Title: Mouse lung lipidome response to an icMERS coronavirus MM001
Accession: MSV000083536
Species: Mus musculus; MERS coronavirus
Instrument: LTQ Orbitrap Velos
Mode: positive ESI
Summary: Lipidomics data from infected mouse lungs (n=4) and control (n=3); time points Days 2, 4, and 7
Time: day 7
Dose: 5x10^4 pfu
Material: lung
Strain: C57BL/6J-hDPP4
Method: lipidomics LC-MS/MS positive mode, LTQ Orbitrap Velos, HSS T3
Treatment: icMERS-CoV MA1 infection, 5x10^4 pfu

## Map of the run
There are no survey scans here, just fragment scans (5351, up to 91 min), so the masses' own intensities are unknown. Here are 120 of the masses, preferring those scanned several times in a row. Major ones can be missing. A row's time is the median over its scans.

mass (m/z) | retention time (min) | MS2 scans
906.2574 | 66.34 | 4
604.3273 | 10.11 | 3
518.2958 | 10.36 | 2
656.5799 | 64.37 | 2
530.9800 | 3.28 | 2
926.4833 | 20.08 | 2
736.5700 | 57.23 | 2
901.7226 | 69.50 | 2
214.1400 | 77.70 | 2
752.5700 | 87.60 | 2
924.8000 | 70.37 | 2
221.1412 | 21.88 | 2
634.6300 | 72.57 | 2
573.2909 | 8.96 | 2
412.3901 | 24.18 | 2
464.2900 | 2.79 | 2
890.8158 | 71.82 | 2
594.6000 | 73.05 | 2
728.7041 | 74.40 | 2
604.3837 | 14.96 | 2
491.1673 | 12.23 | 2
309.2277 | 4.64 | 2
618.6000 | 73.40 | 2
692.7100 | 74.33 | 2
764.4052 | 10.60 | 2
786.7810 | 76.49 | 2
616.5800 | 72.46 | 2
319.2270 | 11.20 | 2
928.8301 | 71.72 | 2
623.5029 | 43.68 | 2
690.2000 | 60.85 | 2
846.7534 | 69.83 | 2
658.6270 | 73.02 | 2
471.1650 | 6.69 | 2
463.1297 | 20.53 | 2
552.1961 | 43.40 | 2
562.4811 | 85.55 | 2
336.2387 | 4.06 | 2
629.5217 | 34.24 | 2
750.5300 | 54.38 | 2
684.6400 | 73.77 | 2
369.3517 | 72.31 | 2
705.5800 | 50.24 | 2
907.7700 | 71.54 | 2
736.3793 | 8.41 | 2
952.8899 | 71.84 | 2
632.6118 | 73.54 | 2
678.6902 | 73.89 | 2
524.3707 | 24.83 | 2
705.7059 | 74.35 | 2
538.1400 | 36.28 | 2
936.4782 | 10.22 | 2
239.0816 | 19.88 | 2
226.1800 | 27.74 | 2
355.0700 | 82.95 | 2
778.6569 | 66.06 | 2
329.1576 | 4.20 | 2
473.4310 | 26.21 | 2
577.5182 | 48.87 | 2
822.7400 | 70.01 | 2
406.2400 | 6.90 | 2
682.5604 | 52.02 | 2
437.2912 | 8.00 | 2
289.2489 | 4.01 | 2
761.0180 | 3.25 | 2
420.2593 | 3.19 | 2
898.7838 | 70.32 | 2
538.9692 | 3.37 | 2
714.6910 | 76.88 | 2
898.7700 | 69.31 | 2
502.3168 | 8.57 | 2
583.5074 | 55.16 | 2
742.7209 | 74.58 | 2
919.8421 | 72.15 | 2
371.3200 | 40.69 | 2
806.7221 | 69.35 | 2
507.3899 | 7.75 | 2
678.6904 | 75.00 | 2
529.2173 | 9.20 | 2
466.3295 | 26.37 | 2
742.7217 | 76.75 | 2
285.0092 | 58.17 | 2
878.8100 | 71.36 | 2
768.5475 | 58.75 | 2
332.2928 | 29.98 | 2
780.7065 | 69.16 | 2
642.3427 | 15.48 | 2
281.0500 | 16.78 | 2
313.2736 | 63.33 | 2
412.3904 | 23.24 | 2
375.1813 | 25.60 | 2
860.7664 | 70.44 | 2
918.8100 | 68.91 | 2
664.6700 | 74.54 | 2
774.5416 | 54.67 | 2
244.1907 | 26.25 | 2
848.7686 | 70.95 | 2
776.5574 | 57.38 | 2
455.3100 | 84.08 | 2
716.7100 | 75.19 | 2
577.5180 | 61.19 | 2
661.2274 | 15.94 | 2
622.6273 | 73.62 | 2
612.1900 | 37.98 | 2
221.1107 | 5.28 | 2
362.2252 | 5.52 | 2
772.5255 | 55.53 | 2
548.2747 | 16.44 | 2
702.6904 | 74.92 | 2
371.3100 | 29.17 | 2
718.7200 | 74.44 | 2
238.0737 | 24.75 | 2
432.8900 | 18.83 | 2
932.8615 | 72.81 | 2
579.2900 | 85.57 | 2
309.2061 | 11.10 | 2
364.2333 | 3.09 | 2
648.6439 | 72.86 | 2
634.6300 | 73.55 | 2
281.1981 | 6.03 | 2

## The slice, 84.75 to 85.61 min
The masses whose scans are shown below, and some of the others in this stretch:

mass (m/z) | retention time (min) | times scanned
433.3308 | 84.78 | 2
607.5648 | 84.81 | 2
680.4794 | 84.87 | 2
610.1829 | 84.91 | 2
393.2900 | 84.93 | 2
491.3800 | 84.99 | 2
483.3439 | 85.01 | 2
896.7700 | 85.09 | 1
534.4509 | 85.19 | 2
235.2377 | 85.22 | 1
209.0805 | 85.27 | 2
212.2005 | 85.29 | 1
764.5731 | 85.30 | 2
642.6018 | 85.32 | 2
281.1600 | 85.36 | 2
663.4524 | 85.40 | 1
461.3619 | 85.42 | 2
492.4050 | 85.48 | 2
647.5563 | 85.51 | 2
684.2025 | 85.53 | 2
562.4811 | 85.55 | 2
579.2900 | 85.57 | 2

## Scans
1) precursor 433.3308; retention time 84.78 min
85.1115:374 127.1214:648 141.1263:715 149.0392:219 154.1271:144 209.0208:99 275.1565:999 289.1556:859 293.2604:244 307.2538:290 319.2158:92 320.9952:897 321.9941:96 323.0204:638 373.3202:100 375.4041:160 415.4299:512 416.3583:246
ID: Ion formula probably C27H45O4+. Some main peaks are unassigned, so the spectrum may be mixed.

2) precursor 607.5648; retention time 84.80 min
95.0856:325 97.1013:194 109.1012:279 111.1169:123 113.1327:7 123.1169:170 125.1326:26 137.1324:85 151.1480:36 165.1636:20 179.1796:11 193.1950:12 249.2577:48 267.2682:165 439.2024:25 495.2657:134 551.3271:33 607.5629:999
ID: The ion is C39H75O4+. (p = 1.00). Likely class: Glycerolipids.
Peak assignments: 95.0856: C7H11+; 97.1013: C7H13+; 109.1012: C8H13+; 111.1169: C8H15+; 123.1169: C9H15+; 125.1326: C9H17+; 137.1324: C10H17+; 151.1480: C11H19+; 165.1636: C12H21+; 249.2577: C18H33+; 267.2682: C18H35O+; 607.5629: C39H75O4+ (precursor)

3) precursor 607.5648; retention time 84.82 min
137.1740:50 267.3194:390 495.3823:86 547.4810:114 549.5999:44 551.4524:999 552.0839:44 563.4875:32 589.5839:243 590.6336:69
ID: The ion is C39H75O4+. This scan alone may not settle the call.

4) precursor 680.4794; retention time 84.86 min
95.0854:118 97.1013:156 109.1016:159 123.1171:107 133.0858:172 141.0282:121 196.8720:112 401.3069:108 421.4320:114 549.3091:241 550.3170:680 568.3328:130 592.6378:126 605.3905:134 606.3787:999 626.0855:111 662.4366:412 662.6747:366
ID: Small ions: 123.1171 C9H15+, 109.1016 C8H13+, 97.1013 C7H13+, 95.0854 C7H11+. No confident formula. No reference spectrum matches.

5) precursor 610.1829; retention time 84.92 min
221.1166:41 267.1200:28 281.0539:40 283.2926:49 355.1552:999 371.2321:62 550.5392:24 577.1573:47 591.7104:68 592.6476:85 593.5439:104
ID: Reads as siloxane background ion. This scan alone may not settle the call. (p = 0.93)

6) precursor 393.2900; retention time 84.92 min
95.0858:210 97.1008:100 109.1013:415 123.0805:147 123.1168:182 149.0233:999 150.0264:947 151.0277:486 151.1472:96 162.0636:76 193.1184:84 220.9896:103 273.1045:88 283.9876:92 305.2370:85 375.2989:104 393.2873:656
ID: Small ions: 123.1168 C9H15+, 109.1013 C8H13+, 97.1008 C7H13+, 95.0858 C7H11+. No confident formula. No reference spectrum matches.

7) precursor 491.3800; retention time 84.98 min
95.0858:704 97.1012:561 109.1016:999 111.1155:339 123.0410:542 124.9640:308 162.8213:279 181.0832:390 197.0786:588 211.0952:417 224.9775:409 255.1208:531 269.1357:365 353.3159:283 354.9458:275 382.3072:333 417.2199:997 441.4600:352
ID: Small ions: 109.1016 C8H13+, 97.1012 C7H13+, 95.0858 C7H11+. No confident formula. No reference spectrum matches.

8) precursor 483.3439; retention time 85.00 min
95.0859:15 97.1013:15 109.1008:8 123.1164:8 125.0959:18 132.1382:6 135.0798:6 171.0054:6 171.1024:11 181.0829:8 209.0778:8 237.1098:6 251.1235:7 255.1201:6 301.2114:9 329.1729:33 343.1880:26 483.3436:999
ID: Small ions: 171.1024 C9H15O3+, 132.1382 C7H18NO+, 123.1164 C9H15+, 109.1008 C8H13+, 97.1013 C7H13+, 95.0859 C7H11+. No confident formula. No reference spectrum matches.

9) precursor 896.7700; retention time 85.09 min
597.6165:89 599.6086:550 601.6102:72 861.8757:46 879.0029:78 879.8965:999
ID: Ion formula probably C57H102NO6+. Some main peaks are unassigned, so the spectrum may be mixed.

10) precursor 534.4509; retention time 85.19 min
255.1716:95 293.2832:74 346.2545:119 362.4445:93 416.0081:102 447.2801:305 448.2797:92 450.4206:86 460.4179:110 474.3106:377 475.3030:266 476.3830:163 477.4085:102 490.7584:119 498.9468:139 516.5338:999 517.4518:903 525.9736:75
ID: Ion formula probably C33H60NO4+.

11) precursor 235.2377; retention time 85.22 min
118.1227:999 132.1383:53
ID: The ion is C12H31N2O2+. (p = 0.97).
Peak assignments: 118.1227: C6H16NO+; 132.1383: C7H18NO+

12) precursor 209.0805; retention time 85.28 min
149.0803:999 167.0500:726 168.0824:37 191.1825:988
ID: Ion C11H13O4+, likely [M+H]+ of C11H12O4; structure open. Some main peaks are unassigned, so the spectrum may be mixed.

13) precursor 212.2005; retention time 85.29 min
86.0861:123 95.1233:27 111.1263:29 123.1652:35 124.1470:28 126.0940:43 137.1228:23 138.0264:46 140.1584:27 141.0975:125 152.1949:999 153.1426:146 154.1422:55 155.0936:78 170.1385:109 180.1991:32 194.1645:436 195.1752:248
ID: Ion formula probably C13H26NO+. Some main peaks are unassigned, so the spectrum may be mixed.

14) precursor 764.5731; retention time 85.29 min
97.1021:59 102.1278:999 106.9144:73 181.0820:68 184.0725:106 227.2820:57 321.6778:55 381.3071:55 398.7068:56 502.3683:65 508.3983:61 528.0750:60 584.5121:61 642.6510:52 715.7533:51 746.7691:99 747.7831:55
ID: Small ions: 102.1278 C6H16N+, 97.1021 C7H13+. No confident formula. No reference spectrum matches.

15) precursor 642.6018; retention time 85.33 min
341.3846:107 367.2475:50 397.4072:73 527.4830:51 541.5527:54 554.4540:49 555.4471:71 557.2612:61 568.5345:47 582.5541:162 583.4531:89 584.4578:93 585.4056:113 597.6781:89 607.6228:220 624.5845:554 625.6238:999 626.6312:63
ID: Ion formula probably C39H80NO5+.

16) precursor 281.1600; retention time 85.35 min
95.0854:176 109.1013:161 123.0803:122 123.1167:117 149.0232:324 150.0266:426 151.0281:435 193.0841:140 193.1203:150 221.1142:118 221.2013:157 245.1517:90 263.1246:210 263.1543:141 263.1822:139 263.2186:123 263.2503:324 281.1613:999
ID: No confident formula. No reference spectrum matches.

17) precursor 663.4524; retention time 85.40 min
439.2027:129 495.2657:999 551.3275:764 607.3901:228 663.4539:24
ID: Likely Tris(2,4-di-tert-butylphenyl)phosphate, CC(C)(C)c1ccc(OP(=O)(Oc2ccc(C(C)(C)C)cc2C(C)(C)C)Oc2ccc(C(C)(C)C)cc2C(C)(C)C)c(C(C)(C)C)c1 (C42H63O4P, [M+H]+). (p = 0.80). Likely class: Organic phosphoric acids and derivatives.
Candidates for C42H63O4P [M+H]+, with the chance of each: Tris(2,4-di-tert-butylphenyl)phosphate, CC(C)(C)c1ccc(OP(=O)(Oc2ccc(C(C)(C)C)cc2C(C)(C)C)Oc2ccc(C(C)(C)C)cc2C(C)(C)C)c(C(C)(C)C)c1: 0.80; tris(3,5-ditert-butylphenyl) phosphate, CC(C)(C)c1cc(OP(=O)(Oc2cc(C(C)(C)C)cc(C(C)(C)C)c2)Oc2cc(C(C)(C)C)cc(C(C)(C)C)c2)cc(C(C)(C)C)c1: 0.04; something else: 0.16
Peak assignments: 439.2027: C26H32O4P+; 495.2657: C30H40O4P+; 551.3275: C34H48O4P+; 607.3901: C38H56O4P+; 663.4539: C42H64O4P+ (precursor)

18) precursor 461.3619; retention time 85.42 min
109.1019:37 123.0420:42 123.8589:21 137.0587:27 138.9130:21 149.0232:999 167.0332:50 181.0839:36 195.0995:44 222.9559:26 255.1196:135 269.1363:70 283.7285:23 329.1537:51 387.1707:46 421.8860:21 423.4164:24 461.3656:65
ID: Ranked ion formulas (unconfirmed): C29H49O4+, score 0.27. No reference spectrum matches.

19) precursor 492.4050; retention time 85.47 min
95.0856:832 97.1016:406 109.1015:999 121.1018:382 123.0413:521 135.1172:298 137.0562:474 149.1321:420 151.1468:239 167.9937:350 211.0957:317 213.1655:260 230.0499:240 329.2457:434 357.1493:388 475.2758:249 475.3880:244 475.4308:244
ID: Ion formula probably C30H54NO4+.

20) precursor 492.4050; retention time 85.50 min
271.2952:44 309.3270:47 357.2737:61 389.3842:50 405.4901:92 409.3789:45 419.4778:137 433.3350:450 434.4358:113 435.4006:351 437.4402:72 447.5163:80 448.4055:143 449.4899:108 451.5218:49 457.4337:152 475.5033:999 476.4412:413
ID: Ion formula probably C30H54NO4+. This scan alone may not settle the call. Some main peaks are unassigned, so the spectrum may be mixed.

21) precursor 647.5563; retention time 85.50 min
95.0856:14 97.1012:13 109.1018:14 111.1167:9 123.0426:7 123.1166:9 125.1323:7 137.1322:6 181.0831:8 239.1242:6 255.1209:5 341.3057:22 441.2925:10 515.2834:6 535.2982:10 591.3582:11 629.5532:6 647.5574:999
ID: Ion C39H76NaO5+, likely [M+Na]+ of C39H76O5; structure open. (p = 0.97). Likely class: Glycerolipids.
Peak assignments: 95.0856: C7H11+; 97.1012: C7H13+; 109.1018: C8H13+; 111.1167: C8H15+; 123.0426: C5H8NaO2+; 123.1166: C9H15+; 125.1323: C9H17+; 137.1322: C10H17+; 181.0831: C8H14NaO3+; 239.1242: C11H20NaO4+; 255.1209: C11H20NaO5+; 341.3057: C21H41O3+; 647.5574: C39H76NaO5+ (precursor)

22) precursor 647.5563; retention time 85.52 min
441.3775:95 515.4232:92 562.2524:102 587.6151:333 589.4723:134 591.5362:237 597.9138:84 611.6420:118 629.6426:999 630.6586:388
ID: The ion is C39H76NaO5+. This scan alone may not settle the call.

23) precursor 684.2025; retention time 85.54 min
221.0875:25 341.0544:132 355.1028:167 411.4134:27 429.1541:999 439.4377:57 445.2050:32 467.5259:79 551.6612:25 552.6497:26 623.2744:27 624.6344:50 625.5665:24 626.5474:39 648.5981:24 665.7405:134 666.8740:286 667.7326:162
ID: Reads as siloxane background ion. This scan alone may not settle the call. (p = 0.93)

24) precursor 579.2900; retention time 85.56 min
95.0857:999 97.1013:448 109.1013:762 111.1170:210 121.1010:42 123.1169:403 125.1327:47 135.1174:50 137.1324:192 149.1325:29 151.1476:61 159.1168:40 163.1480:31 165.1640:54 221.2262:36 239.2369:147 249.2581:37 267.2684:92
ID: Small ions: 165.1640 C12H21+, 151.1476 C11H19+, 137.1324 C10H17+, 135.1174 C10H15+, 123.1169 C9H15+, 111.1170 C8H15+, 109.1013 C8H13+, 97.1013 C7H13+, 95.0857 C7H11+. Ranked ion formulas (unconfirmed): C29H43N2O10+, score 0.08. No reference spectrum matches.

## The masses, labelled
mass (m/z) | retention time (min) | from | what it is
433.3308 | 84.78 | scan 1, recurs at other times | tentatively C27H45O4+ (the spectrum may be mixed) (perhaps background, or a peak's tail)
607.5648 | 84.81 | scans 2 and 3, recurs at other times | C39H75O4+ (perhaps background, or a peak's tail)
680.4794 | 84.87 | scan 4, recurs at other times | no label (perhaps background, or a peak's tail)
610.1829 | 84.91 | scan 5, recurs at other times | probably a siloxane background ion (perhaps background, or a peak's tail)
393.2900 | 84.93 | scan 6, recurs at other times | no label (perhaps background, or a peak's tail)
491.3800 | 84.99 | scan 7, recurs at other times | no label (perhaps background, or a peak's tail)
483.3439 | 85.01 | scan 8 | no label
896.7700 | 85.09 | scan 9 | tentatively C57H102NO6+ (the spectrum may be mixed)
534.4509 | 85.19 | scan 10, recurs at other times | tentatively C33H60NO4+ (perhaps background, or a peak's tail)
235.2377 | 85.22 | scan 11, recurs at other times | C12H31N2O2+ (perhaps background, or a peak's tail)
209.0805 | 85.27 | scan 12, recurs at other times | probably C11H12O4 [M+H]+ (the spectrum may be mixed) (perhaps background, or a peak's tail)
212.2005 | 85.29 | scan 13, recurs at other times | tentatively C13H26NO+ (the spectrum may be mixed) (perhaps background, or a peak's tail)
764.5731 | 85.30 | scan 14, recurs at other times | no label (perhaps background, or a peak's tail)
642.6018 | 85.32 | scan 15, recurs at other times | tentatively C39H80NO5+ (perhaps background, or a peak's tail)
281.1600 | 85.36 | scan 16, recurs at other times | no label (perhaps background, or a peak's tail)
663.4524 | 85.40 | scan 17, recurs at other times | likely Tris(2,4-di-tert-butylphenyl)phosphate, C42H63O4P [M+H]+, usually a lab contaminant (perhaps background, or a peak's tail)
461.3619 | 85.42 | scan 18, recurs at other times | no label (perhaps background, or a peak's tail)
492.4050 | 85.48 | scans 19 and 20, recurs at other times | tentatively C30H54NO4+ (perhaps background, or a peak's tail)
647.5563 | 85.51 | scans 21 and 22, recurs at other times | probably C39H76O5 [M+Na]+ (perhaps background, or a peak's tail)
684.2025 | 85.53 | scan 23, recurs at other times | probably a siloxane background ion (perhaps background, or a peak's tail)
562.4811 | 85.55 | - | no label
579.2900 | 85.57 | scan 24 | no label